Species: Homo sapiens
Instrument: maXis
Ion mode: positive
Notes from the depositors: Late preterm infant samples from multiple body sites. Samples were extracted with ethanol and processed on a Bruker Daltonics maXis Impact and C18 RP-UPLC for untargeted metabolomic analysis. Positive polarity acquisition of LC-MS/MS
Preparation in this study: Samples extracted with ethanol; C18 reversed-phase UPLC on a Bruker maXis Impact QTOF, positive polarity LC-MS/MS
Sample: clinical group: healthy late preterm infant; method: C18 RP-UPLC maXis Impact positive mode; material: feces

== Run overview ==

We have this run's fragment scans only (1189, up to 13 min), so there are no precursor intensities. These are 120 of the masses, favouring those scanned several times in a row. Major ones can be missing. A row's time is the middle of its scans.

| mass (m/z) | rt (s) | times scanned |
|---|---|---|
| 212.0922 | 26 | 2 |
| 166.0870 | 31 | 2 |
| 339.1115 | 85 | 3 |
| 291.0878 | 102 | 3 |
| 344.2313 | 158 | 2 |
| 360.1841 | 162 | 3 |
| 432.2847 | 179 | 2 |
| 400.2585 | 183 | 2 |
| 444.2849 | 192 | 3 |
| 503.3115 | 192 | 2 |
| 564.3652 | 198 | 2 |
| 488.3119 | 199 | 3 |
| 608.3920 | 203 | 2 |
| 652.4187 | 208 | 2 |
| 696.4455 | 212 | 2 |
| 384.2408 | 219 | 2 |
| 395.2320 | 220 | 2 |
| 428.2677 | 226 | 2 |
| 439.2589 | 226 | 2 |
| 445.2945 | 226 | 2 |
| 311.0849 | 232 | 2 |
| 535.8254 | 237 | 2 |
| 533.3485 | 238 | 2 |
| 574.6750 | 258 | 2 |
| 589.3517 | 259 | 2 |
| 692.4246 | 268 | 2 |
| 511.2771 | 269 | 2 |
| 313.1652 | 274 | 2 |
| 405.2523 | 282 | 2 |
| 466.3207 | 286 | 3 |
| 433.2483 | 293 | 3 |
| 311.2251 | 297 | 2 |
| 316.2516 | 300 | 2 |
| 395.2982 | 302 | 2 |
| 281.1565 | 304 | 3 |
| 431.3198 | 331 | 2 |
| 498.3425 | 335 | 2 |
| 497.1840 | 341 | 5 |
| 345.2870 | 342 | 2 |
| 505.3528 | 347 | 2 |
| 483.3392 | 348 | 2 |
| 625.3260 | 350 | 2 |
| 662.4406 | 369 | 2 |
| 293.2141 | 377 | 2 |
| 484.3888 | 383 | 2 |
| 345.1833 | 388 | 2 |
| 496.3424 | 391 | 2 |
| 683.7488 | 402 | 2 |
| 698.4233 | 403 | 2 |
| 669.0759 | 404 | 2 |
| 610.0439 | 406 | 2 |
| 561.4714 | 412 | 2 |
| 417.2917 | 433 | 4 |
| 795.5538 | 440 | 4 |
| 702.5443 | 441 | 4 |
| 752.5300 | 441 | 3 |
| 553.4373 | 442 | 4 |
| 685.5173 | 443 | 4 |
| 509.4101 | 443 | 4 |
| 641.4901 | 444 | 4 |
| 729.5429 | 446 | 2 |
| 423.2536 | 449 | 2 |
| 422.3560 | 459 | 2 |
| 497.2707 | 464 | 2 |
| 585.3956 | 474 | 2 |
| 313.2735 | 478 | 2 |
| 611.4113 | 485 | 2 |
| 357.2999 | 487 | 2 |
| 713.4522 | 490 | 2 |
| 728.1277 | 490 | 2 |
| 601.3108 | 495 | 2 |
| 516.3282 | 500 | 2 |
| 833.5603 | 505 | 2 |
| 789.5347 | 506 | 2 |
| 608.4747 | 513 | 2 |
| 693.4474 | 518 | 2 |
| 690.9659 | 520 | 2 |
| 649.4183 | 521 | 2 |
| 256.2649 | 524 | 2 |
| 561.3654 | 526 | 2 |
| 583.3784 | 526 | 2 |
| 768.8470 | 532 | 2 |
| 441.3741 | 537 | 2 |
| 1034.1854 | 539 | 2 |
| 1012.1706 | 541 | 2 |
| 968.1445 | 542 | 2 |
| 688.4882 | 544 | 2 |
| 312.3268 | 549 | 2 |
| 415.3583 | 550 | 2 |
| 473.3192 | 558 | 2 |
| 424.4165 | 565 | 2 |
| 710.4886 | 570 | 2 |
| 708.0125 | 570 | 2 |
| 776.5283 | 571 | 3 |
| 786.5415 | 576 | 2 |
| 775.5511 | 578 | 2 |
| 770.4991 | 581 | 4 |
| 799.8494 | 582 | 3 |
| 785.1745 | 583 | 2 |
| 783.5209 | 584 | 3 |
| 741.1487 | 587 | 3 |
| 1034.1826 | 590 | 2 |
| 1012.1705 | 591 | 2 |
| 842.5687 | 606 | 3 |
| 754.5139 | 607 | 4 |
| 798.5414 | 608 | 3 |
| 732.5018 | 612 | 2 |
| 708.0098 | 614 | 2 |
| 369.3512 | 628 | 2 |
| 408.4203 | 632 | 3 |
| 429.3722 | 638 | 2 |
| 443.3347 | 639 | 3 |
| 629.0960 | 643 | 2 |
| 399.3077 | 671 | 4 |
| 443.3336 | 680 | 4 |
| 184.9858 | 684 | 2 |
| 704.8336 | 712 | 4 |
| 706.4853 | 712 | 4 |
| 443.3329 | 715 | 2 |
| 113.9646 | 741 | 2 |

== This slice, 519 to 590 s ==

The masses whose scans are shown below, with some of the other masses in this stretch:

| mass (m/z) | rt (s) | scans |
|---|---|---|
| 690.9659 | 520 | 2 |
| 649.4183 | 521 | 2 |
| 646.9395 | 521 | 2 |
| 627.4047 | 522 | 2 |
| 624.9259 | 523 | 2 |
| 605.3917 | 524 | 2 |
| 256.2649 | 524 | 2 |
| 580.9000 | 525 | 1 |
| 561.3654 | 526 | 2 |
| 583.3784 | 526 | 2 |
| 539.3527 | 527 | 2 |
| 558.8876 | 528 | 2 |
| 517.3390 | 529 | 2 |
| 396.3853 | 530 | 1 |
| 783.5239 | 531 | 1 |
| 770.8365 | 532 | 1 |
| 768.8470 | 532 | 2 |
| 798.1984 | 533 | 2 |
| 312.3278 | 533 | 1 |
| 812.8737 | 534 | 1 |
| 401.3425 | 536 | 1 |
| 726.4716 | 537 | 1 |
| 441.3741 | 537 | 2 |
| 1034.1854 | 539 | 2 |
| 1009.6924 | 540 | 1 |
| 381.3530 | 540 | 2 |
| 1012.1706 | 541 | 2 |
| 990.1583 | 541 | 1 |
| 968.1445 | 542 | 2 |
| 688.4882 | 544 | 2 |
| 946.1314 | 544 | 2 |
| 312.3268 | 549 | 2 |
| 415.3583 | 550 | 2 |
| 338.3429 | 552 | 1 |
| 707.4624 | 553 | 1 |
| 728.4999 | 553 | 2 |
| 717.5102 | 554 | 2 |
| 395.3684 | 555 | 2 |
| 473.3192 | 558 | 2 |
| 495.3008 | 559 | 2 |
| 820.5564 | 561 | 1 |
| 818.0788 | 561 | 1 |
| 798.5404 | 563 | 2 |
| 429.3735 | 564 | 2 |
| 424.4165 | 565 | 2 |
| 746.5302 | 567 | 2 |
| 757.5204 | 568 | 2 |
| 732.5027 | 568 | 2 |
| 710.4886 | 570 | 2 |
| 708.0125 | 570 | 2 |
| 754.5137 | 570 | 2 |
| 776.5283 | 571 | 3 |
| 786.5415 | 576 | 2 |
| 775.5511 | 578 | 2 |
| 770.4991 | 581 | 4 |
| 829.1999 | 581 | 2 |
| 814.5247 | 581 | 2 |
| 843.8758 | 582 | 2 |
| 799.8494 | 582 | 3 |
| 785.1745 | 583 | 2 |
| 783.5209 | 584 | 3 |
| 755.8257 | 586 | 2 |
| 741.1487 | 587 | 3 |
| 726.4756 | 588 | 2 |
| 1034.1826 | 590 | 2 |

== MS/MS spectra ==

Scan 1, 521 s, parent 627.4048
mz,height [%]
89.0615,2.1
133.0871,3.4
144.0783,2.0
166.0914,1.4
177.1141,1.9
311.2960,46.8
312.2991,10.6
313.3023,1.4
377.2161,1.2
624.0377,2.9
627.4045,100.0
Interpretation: Candidate ion formulas, none certain: C34H60O8P+ 0.18.

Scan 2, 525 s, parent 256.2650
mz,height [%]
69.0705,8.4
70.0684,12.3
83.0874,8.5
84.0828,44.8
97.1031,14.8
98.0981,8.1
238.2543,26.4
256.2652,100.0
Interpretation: Ion C16H34NO+, likely [M+H]+ of C16H33NO; structure open.
Peak assignments: m/z 256.2652 C16H34NO+ precursor; m/z 238.2543 C16H32N+; m/z 98.0981 C6H12N+; m/z 97.1031 C7H13+; m/z 84.0828 C5H10N+; m/z 83.0874 C6H11+; m/z 69.0705 C5H9+

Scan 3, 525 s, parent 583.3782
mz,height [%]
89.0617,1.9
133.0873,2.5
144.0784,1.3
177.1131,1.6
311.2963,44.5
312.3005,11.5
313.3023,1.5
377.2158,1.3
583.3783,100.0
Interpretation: Candidate ion formulas, none certain: C32H56O7P+ 0.27.

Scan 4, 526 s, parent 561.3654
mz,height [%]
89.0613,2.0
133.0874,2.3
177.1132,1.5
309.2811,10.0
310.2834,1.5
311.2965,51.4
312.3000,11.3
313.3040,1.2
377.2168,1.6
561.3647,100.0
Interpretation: Candidate ion formulas, none certain: C26H55N2NaO7P+ 0.29.

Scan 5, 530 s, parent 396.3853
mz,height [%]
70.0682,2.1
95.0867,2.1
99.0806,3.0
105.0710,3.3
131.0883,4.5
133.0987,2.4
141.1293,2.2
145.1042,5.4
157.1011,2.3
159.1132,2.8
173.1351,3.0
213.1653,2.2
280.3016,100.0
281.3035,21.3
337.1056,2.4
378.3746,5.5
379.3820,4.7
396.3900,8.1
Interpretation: Composition C25H50NO2+; not identified further.
Peak assignments: m/z 396.3900 C25H50NO2+ precursor; m/z 378.3746 C25H48NO+; m/z 280.3016 C19H38N+; m/z 145.1042 C11H13+; m/z 131.0883 C10H11+

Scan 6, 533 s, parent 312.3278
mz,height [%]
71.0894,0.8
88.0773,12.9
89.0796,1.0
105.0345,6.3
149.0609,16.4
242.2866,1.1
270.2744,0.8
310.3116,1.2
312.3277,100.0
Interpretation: Ion C20H42NO+, likely [M+H]+ of C20H41NO; structure open.

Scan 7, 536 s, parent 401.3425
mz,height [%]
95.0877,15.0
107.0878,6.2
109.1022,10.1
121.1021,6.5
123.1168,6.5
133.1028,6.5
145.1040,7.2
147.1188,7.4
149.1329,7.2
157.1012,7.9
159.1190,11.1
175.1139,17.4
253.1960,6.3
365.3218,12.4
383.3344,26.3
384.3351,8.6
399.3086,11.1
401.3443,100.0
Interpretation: C27H44O2, seen as [M+H]+. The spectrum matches 7-Oxocholesterol, CC(C)CCCC(C)C1CCC2C3C(=O)C=C4CC(O)CCC4(C)C3CCC12C (MSI level 2). Belongs to Steroids and steroid derivatives.
Peak assignments: m/z 401.3443 C27H45O2+ precursor; m/z 383.3344 C27H43O+; m/z 365.3218 C27H41+; m/z 175.1139 C12H15O+; m/z 159.1190 C12H15+; m/z 157.1012 C12H13+; m/z 149.1329 C11H17+; m/z 147.1188 C11H15+; m/z 145.1040 C11H13+; m/z 123.1168 C9H15+; m/z 121.1021 C9H13+; m/z 109.1022 C8H13+; m/z 107.0878 C8H11+; m/z 95.0877 C7H11+

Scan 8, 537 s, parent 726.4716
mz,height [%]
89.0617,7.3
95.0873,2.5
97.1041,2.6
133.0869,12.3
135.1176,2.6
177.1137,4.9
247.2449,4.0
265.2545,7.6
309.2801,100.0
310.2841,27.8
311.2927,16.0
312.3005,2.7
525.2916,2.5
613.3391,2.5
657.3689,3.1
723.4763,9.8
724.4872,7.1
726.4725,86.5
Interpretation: Small ions: 89.0617 C4H9O2+. Candidate ion formulas, none certain: C39H69NO9P+ 0.11.

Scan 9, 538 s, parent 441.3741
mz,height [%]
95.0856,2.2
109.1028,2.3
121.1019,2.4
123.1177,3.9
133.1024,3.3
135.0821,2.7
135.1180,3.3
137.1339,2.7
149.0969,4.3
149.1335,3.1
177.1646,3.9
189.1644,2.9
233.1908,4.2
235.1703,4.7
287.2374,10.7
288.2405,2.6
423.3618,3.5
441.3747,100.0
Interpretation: Ion C30H49O2+, likely [M+H]+ of C30H48O2; structure open. Class: Prenol lipids. This scan alone may not settle the call.
Structure candidates for C30H48O2 [M+H]+, most likely first: 26% 11-oxo-alpha-amyrin, CC1CCC2(C)CCC3(C)C(=CC(=O)C4C5(C)CCC(O)C(C)(C)C5CCC43C)C2C1C; 18% 11-oxo-beta-amyrin, CC1(C)CCC2(C)CCC3(C)C(=CC(=O)C4C5(C)CCC(O)C(C)(C)C5CCC43C)C2C1; 56% something else
Peak assignments: m/z 441.3747 C30H49O2+ precursor; m/z 423.3618 C30H47O+; m/z 287.2374 C20H31O+; m/z 235.1703 C15H23O2+; m/z 233.1908 C16H25O+; m/z 189.1644 C14H21+; m/z 177.1646 C13H21+; m/z 149.1335 C11H17+; m/z 149.0969 C10H13O+; m/z 137.1339 C10H17+; m/z 135.1180 C10H15+; m/z 135.0821 C9H11O+; m/z 123.1177 C9H15+; m/z 121.1019 C9H13+; m/z 109.1028 C8H13+; m/z 95.0856 C7H11+

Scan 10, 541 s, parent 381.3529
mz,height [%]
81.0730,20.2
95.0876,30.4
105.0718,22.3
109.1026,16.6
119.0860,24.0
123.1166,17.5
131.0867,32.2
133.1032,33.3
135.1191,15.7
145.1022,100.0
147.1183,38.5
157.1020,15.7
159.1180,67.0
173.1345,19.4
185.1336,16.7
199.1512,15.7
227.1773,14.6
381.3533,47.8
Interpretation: Composition C28H45+; not identified further. Class: Steroids and steroid derivatives.
Peak assignments: m/z 381.3533 C28H45+ precursor; m/z 199.1512 C15H19+; m/z 185.1336 C14H17+; m/z 173.1345 C13H17+; m/z 159.1180 C12H15+; m/z 157.1020 C12H13+; m/z 147.1183 C11H15+; m/z 145.1022 C11H13+; m/z 135.1191 C10H15+; m/z 131.0867 C10H11+; m/z 123.1166 C9H15+; m/z 119.0860 C9H11+; m/z 109.1026 C8H13+; m/z 105.0718 C8H9+; m/z 95.0876 C7H11+

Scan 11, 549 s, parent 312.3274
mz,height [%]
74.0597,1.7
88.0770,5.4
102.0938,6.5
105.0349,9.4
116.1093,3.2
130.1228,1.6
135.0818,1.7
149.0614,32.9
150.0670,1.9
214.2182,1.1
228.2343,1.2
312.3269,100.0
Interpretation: Ion C20H42NO+, likely [M+H]+ of C20H41NO; structure open.

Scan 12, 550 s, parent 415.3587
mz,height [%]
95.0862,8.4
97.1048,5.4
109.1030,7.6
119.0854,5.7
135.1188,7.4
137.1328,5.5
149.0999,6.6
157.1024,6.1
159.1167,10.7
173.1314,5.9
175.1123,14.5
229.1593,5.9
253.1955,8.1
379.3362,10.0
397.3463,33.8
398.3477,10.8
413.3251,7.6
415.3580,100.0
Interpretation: Ion C28H47O2+, likely [M+H]+ of C28H46O2; structure open. Class: Steroids and steroid derivatives.
Structure candidates for C28H46O2 [M+H]+, most likely first: 17% CC(C)C(C)CCC(C)C1CCC2C3C(C=O)=C4CC(O)CCC4(C)C3CCC12C; 12% 7-Ketocampesterol, CC(C)C(C)CCC(C)C1CCC2C3C(=O)C=C4CC(O)CCC4(C)C3CCC12C; 3% CCC(CCCC1CCC2C3C(=O)C=C4CC(O)CCC4(C)C3CCC12C)C(C)C; 68% something else
Peak assignments: m/z 415.3580 C28H47O2+ precursor; m/z 397.3463 C28H45O+; m/z 379.3362 C28H43+; m/z 229.1593 C16H21O+; m/z 175.1123 C12H15O+; m/z 159.1167 C12H15+; m/z 157.1024 C12H13+; m/z 137.1328 C10H17+; m/z 135.1188 C10H15+; m/z 119.0854 C9H11+; m/z 109.1030 C8H13+; m/z 95.0862 C7H11+

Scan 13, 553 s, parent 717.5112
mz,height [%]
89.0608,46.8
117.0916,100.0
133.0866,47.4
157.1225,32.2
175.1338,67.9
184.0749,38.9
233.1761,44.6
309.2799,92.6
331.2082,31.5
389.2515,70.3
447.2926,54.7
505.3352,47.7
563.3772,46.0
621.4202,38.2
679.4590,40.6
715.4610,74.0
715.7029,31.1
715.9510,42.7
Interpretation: Small ions: 89.0608 C4H9O2+.

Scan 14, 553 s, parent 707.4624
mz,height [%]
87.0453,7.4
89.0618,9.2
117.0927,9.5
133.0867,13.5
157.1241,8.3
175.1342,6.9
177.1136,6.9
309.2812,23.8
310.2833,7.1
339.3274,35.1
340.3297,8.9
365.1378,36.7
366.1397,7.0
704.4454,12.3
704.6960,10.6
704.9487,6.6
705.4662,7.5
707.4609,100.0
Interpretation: Small ions: 89.0618 C4H9O2+, 87.0453 C4H7O2+.

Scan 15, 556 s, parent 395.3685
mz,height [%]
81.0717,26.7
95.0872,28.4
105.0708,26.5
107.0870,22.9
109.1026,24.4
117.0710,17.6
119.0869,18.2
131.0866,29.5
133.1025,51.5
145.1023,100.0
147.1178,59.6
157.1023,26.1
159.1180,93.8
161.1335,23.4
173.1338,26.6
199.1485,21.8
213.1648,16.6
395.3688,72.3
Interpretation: Best ion formula, uncertain: C29H47+. Class: Steroids and steroid derivatives.
Structure candidates, most likely first: 19% Ikshusterol, CCC(CCC(C)C1CCC2C3C(O)C=C4CC(O)CCC4(C)C3CCC12C)C(C)C as [M+H-2H2O]+; 4% Stigmast-4-ene-3,6-diol, CCC(CCC(C)C1CCC2C3CC(O)C4=CC(O)CCC4(C)C3CCC12C)C(C)C as [M+H-2H2O]+; 4% CCC(CCC(C)C1CCC2C3C=CC4=CC=CCC4(C)C3CCC12C)C(C)C as [M+H]+; 73% something else
Peak assignments: m/z 395.3688 C29H47+ precursor; m/z 213.1648 C16H21+; m/z 199.1485 C15H19+; m/z 173.1338 C13H17+; m/z 161.1335 C12H17+; m/z 159.1180 C12H15+; m/z 157.1023 C12H13+; m/z 147.1178 C11H15+; m/z 145.1023 C11H13+; m/z 131.0866 C10H11+; m/z 119.0869 C9H11+; m/z 117.0710 C9H9+; m/z 109.1026 C8H13+; m/z 107.0870 C8H11+; m/z 105.0708 C8H9+; m/z 95.0872 C7H11+; m/z 81.0717 C6H9+

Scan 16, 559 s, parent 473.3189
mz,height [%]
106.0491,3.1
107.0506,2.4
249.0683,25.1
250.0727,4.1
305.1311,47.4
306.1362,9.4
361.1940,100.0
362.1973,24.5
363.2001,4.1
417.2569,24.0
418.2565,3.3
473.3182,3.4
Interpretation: Ion C29H46O3P+, likely [M+H]+ of C29H45O3P; structure open. Class: Benzene and substituted derivatives.
Structure candidates for C29H45O3P [M+H]+, most likely first: 25% CC(C)(C)c1ccc(OP(C)(=O)Oc2ccc(C(C)(C)C)cc2C(C)(C)C)c(C(C)(C)C)c1; 14% bis(2,4-ditert-butylphenyl) methyl phosphite, COP(Oc1ccc(C(C)(C)C)cc1C(C)(C)C)Oc1ccc(C(C)(C)C)cc1C(C)(C)C; 11% Cc1cc(C(C)(C)C)c(OP(O)Oc2ccc(C(C)(C)C)cc2C(C)(C)C)c(C(C)(C)C)c1; 50% something else
Peak assignments: m/z 473.3182 C29H46O3P+ precursor; m/z 417.2569 C25H38O3P+; m/z 361.1940 C21H30O3P+; m/z 305.1311 C17H22O3P+; m/z 249.0683 C13H14O3P+

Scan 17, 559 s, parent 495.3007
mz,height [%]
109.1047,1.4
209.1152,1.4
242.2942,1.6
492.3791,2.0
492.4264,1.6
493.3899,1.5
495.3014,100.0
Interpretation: Comes out with scan 16, and together they fit one molecule, C29H45O3P, as [M+H]+ there and [M+Na]+ here. The ion is then C29H45NaO3P+.

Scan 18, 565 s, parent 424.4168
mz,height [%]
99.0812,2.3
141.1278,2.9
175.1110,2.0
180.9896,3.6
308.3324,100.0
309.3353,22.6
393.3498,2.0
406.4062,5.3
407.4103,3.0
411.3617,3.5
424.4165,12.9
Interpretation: Candidate ion formulas, none certain: C27H54NO2+ 0.85. If right, neutral C27H53NO2, [M+H]+. Assuming C27H54NO2+: fragment formulas: 406.4062 C27H52NO+, 308.3324 C21H42N+.

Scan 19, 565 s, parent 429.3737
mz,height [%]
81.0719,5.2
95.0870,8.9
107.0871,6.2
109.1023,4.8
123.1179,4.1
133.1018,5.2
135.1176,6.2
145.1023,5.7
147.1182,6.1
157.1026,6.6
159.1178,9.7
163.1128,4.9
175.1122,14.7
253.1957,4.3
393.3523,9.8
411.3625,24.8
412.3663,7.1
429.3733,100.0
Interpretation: [M+H]+ of C29H48O2; a weak lead is CCC(CCC(C)C1CCC2C3C(=O)C=C4CC(O)CCC4(C)C3CCC12C)C(C)C or something close to it. Class: Steroids and steroid derivatives.
Structure candidates for C29H48O2 [M+H]+, most likely first: 24% CCC(CCC(C)C1CCC2C3C(=O)C=C4CC(O)CCC4(C)C3CCC12C)C(C)C; 10% 6alpha-hydroxystigmast-4-en-3-one, CCC(CCC(C)C1CCC2C3CC(O)C4=CC(=O)CCC4(C)C3CCC12C)C(C)C; 5% CCC(CCC(C)C1CCC2C3C(C=O)=C4CC(O)CCC4(C)C3CCC12C)C(C)C; 61% something else
Peak assignments: m/z 429.3733 C29H49O2+ precursor; m/z 411.3625 C29H47O+; m/z 393.3523 C29H45+; m/z 175.1122 C12H15O+; m/z 163.1128 C11H15O+; m/z 159.1178 C12H15+; m/z 157.1026 C12H13+; m/z 147.1182 C11H15+; m/z 145.1023 C11H13+; m/z 135.1176 C10H15+; m/z 123.1179 C9H15+; m/z 109.1023 C8H13+; m/z 107.0871 C8H11+; m/z 95.0870 C7H11+; m/z 81.0719 C6H9+

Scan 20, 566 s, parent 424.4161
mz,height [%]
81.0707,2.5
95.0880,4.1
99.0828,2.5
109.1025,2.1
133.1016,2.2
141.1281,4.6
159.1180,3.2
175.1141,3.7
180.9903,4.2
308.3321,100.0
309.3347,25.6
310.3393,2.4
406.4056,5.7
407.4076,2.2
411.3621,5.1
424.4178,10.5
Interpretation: Formula only (level 4): C27H53NO2, [M+H]+.
Peak assignments: m/z 424.4178 C27H54NO2+ precursor; m/z 406.4056 C27H52NO+; m/z 308.3321 C21H42N+; m/z 141.1281 C9H17O+; m/z 95.0880 C7H11+

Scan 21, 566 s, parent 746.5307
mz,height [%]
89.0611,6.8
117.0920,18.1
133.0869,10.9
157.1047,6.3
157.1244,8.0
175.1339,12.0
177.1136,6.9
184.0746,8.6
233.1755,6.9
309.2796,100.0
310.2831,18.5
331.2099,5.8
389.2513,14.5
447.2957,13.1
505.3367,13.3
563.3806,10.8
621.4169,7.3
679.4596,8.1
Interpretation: Small ions: 89.0611 C4H9O2+. Candidate ion formulas, none certain: C40H77NO9P+ 0.10.

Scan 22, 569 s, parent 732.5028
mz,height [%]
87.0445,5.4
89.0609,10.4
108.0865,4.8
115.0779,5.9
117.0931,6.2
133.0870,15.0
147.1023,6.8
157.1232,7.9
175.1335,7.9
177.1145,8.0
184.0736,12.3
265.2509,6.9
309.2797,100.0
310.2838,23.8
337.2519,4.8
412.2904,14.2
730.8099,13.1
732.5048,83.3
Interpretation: Small ions: 89.0609 C4H9O2+, 87.0445 C4H7O2+.

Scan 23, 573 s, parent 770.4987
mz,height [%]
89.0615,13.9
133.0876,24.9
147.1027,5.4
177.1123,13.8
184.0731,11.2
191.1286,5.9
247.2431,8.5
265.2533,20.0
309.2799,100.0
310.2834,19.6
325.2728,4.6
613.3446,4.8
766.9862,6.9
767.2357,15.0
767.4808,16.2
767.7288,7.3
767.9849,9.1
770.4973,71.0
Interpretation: Tentatively the lipid PS 35:4 (C41H72NO10P, [M+H]+).
Peak assignments: m/z 770.4973 C41H73NO10P+ precursor; m/z 325.2728 C20H37O3+; m/z 309.2799 C20H37O2+; m/z 265.2533 C18H33O+; m/z 247.2431 C18H31+; m/z 191.1286 C9H19O4+; m/z 184.0731 C5H15NO4P+; m/z 147.1027 C7H15O3+

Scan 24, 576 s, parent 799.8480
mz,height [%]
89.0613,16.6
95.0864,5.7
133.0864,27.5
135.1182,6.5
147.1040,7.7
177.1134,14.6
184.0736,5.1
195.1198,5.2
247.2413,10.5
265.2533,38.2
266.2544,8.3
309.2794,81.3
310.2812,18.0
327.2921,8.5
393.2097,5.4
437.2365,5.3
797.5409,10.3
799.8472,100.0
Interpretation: Small ions: 89.0613 C4H9O2+.

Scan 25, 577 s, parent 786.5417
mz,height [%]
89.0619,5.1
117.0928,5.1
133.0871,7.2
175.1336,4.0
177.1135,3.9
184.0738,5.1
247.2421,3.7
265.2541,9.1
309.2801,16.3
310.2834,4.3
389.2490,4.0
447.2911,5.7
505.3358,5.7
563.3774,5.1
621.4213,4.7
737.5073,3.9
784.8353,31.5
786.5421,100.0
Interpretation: Best ion formula, uncertain: C44H78NNaO7P+. This ion alone may not settle the call.
Peak assignments: m/z 786.5421 C44H78NNaO7P+ precursor; m/z 175.1336 C9H19O3+; m/z 117.0928 C6H13O2+

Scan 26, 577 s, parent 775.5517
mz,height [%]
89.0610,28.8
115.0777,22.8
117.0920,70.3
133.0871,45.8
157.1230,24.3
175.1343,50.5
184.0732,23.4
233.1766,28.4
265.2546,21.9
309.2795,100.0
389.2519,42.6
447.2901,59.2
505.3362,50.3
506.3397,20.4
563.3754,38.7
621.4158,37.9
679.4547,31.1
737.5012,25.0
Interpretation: Small ions: 89.0610 C4H9O2+.

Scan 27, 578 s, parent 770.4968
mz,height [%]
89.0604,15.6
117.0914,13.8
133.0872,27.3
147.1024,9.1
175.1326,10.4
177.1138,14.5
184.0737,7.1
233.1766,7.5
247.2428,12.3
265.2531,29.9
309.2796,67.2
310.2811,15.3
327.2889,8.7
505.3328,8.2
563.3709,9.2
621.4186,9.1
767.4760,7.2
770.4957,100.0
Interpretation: Small ions: 89.0604 C4H9O2+.

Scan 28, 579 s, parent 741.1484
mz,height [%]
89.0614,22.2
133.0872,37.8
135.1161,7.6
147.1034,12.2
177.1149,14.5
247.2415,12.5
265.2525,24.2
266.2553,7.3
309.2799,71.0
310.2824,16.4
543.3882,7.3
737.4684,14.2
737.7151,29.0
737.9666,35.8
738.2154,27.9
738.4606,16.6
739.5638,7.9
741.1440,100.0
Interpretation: Small ions: 89.0614 C4H9O2+.

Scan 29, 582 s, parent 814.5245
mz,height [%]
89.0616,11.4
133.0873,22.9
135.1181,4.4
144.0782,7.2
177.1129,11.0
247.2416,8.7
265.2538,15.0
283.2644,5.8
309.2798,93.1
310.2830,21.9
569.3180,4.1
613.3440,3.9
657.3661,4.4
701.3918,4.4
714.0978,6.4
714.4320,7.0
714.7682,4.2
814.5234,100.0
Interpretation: Best ion formula, uncertain: C36H82NO14P2+. This ion alone may not settle the call.
Peak assignments: m/z 814.5234 C36H82NO14P2+ precursor; m/z 714.4320 C30H70NO13P2+; m/z 309.2798 C20H37O2+; m/z 283.2644 C18H35O2+; m/z 265.2538 C18H33O+; m/z 247.2416 C18H31+; m/z 135.1181 C10H15+; m/z 89.0616 C4H9O2+

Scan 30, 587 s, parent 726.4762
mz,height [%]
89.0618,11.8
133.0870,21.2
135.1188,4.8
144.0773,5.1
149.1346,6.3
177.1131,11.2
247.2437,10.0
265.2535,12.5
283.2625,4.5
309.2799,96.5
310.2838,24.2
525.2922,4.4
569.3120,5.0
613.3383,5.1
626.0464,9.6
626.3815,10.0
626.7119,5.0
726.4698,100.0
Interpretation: Small ions: 149.1346 C11H17+, 135.1188 C10H15+, 89.0618 C4H9O2+.

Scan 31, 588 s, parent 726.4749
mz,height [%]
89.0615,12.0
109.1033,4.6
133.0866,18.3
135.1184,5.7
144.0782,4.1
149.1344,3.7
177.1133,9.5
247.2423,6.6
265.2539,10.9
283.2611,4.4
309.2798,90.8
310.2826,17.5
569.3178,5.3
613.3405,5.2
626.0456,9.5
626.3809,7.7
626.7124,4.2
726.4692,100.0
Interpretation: Small ions: 109.1033 C8H13+, 89.0615 C4H9O2+.

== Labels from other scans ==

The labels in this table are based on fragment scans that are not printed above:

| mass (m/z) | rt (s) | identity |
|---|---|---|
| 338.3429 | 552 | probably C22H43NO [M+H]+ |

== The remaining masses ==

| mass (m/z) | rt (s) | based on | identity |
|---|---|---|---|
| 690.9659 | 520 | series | likely an ethoxylated polymer, in a series with steps of C2H4O |
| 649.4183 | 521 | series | likely an ethoxylated polymer, in a series with steps of C2H4O |
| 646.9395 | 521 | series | likely an ethoxylated polymer, in a series with steps of C2H4O |
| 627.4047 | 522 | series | likely an ethoxylated polymer, in a series with steps of C2H4O |
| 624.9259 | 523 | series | likely an ethoxylated polymer, in a series with steps of C2H4O |
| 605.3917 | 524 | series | likely an ethoxylated polymer, in a series with steps of C2H4O |
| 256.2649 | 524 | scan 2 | probably C16H33NO [M+H]+ |
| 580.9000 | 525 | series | likely an ethoxylated polymer, in a series with steps of C2H4O |
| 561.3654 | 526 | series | likely an ethoxylated polymer, in a series with steps of C2H4O |
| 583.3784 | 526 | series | likely an ethoxylated polymer, in a series with steps of C2H4O |
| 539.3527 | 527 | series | likely an ethoxylated polymer, in a series with steps of C2H4O |
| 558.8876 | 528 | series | likely an ethoxylated polymer, in a series with steps of C2H4O |
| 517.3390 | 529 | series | likely an ethoxylated polymer, in a series with steps of C2H4O |
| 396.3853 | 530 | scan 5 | C25H50NO2+ |
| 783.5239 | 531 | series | likely an ethoxylated polymer, in a series with steps of C2H4O |
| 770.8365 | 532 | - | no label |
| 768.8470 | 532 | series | likely an ethoxylated polymer, in a series with steps of C2H4O |
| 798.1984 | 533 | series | likely an ethoxylated polymer, in a series with steps of C2H4O |
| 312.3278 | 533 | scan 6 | probably C20H41NO [M+H]+ |
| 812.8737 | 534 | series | likely an ethoxylated polymer, in a series with steps of C2H4O |
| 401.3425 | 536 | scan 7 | putatively 7-Oxocholesterol, C27H44O2 [M+H]+ |
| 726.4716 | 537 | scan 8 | no label |
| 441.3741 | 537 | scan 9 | probably C30H48O2 [M+H]+ |
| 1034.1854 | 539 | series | likely an ethoxylated polymer, in a series with steps of C2H4O |
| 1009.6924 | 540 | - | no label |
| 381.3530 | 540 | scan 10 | C28H45+ |
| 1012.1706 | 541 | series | likely an ethoxylated polymer, in a series with steps of C2H4O |
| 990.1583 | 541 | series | likely an ethoxylated polymer, in a series with steps of C2H4O |
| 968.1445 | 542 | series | likely an ethoxylated polymer, in a series with steps of C2H4O |
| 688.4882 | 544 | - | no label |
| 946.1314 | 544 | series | likely an ethoxylated polymer, in a series with steps of C2H4O |
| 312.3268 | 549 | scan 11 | probably C20H41NO [M+H]+ |
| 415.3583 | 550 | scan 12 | probably C28H46O2 [M+H]+ |
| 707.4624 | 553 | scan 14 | no label |
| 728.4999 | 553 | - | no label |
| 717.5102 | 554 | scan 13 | no label |
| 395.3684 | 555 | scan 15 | tentatively C29H47+ |
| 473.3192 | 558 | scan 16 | probably C29H45O3P [M+H]+ |
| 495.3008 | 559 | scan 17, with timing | probably [M+Na]+ of the molecule that gives 473.3192 (C29H45O3P) |
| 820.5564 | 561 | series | likely an ethoxylated polymer, in a series with steps of C2H4O |
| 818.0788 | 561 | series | likely an ethoxylated polymer, in a series with steps of C2H4O |
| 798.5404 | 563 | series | likely an ethoxylated polymer, in a series with steps of C2H4O |
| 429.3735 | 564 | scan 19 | tentatively CCC(CCC(C)C1CCC2C3C(=O)C=C4CC(O)CCC4(C)C3CCC12C)C(C)C or an isomer, C29H48O2 [M+H]+ |
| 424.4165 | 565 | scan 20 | probably C27H53NO2 [M+H]+ |
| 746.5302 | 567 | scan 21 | no label |
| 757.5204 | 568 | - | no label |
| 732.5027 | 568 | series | likely an ethoxylated polymer, in a series with steps of C2H4O |
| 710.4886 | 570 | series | likely an ethoxylated polymer, in a series with steps of C2H4O |
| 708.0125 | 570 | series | likely an ethoxylated polymer, in a series with steps of C2H4O |
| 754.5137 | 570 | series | likely an ethoxylated polymer, in a series with steps of C2H4O |
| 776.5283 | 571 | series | likely an ethoxylated polymer, in a series with steps of C2H4O |
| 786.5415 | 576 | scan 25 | tentatively C44H78NNaO7P+ |
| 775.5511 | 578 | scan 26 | no label |
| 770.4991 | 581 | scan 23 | tentatively PS 35:4, C41H72NO10P [M+H]+, though it lies in a PEG-type series |
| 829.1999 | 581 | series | likely an ethoxylated polymer, in a series with steps of C2H4O |
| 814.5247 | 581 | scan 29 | tentatively C36H82NO14P2+, in a PEG-type series, so probably a contaminant |
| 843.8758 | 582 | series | likely an ethoxylated polymer, in a series with steps of C2H4O |
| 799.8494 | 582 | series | likely an ethoxylated polymer, in a series with steps of C2H4O |
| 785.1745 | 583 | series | likely an ethoxylated polymer, in a series with steps of C2H4O |
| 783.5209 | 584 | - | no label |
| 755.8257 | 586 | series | likely an ethoxylated polymer, in a series with steps of C2H4O |
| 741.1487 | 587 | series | likely an ethoxylated polymer, in a series with steps of C2H4O |
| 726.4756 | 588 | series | likely an ethoxylated polymer, in a series with steps of C2H4O |
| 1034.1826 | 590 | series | likely an ethoxylated polymer, in a series with steps of C2H4O |

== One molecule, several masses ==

- At 558 s, 2 masses probably come from one molecule, C29H45O3P: 473.3192 [M+H]+ and 495.3008 [M+Na]+.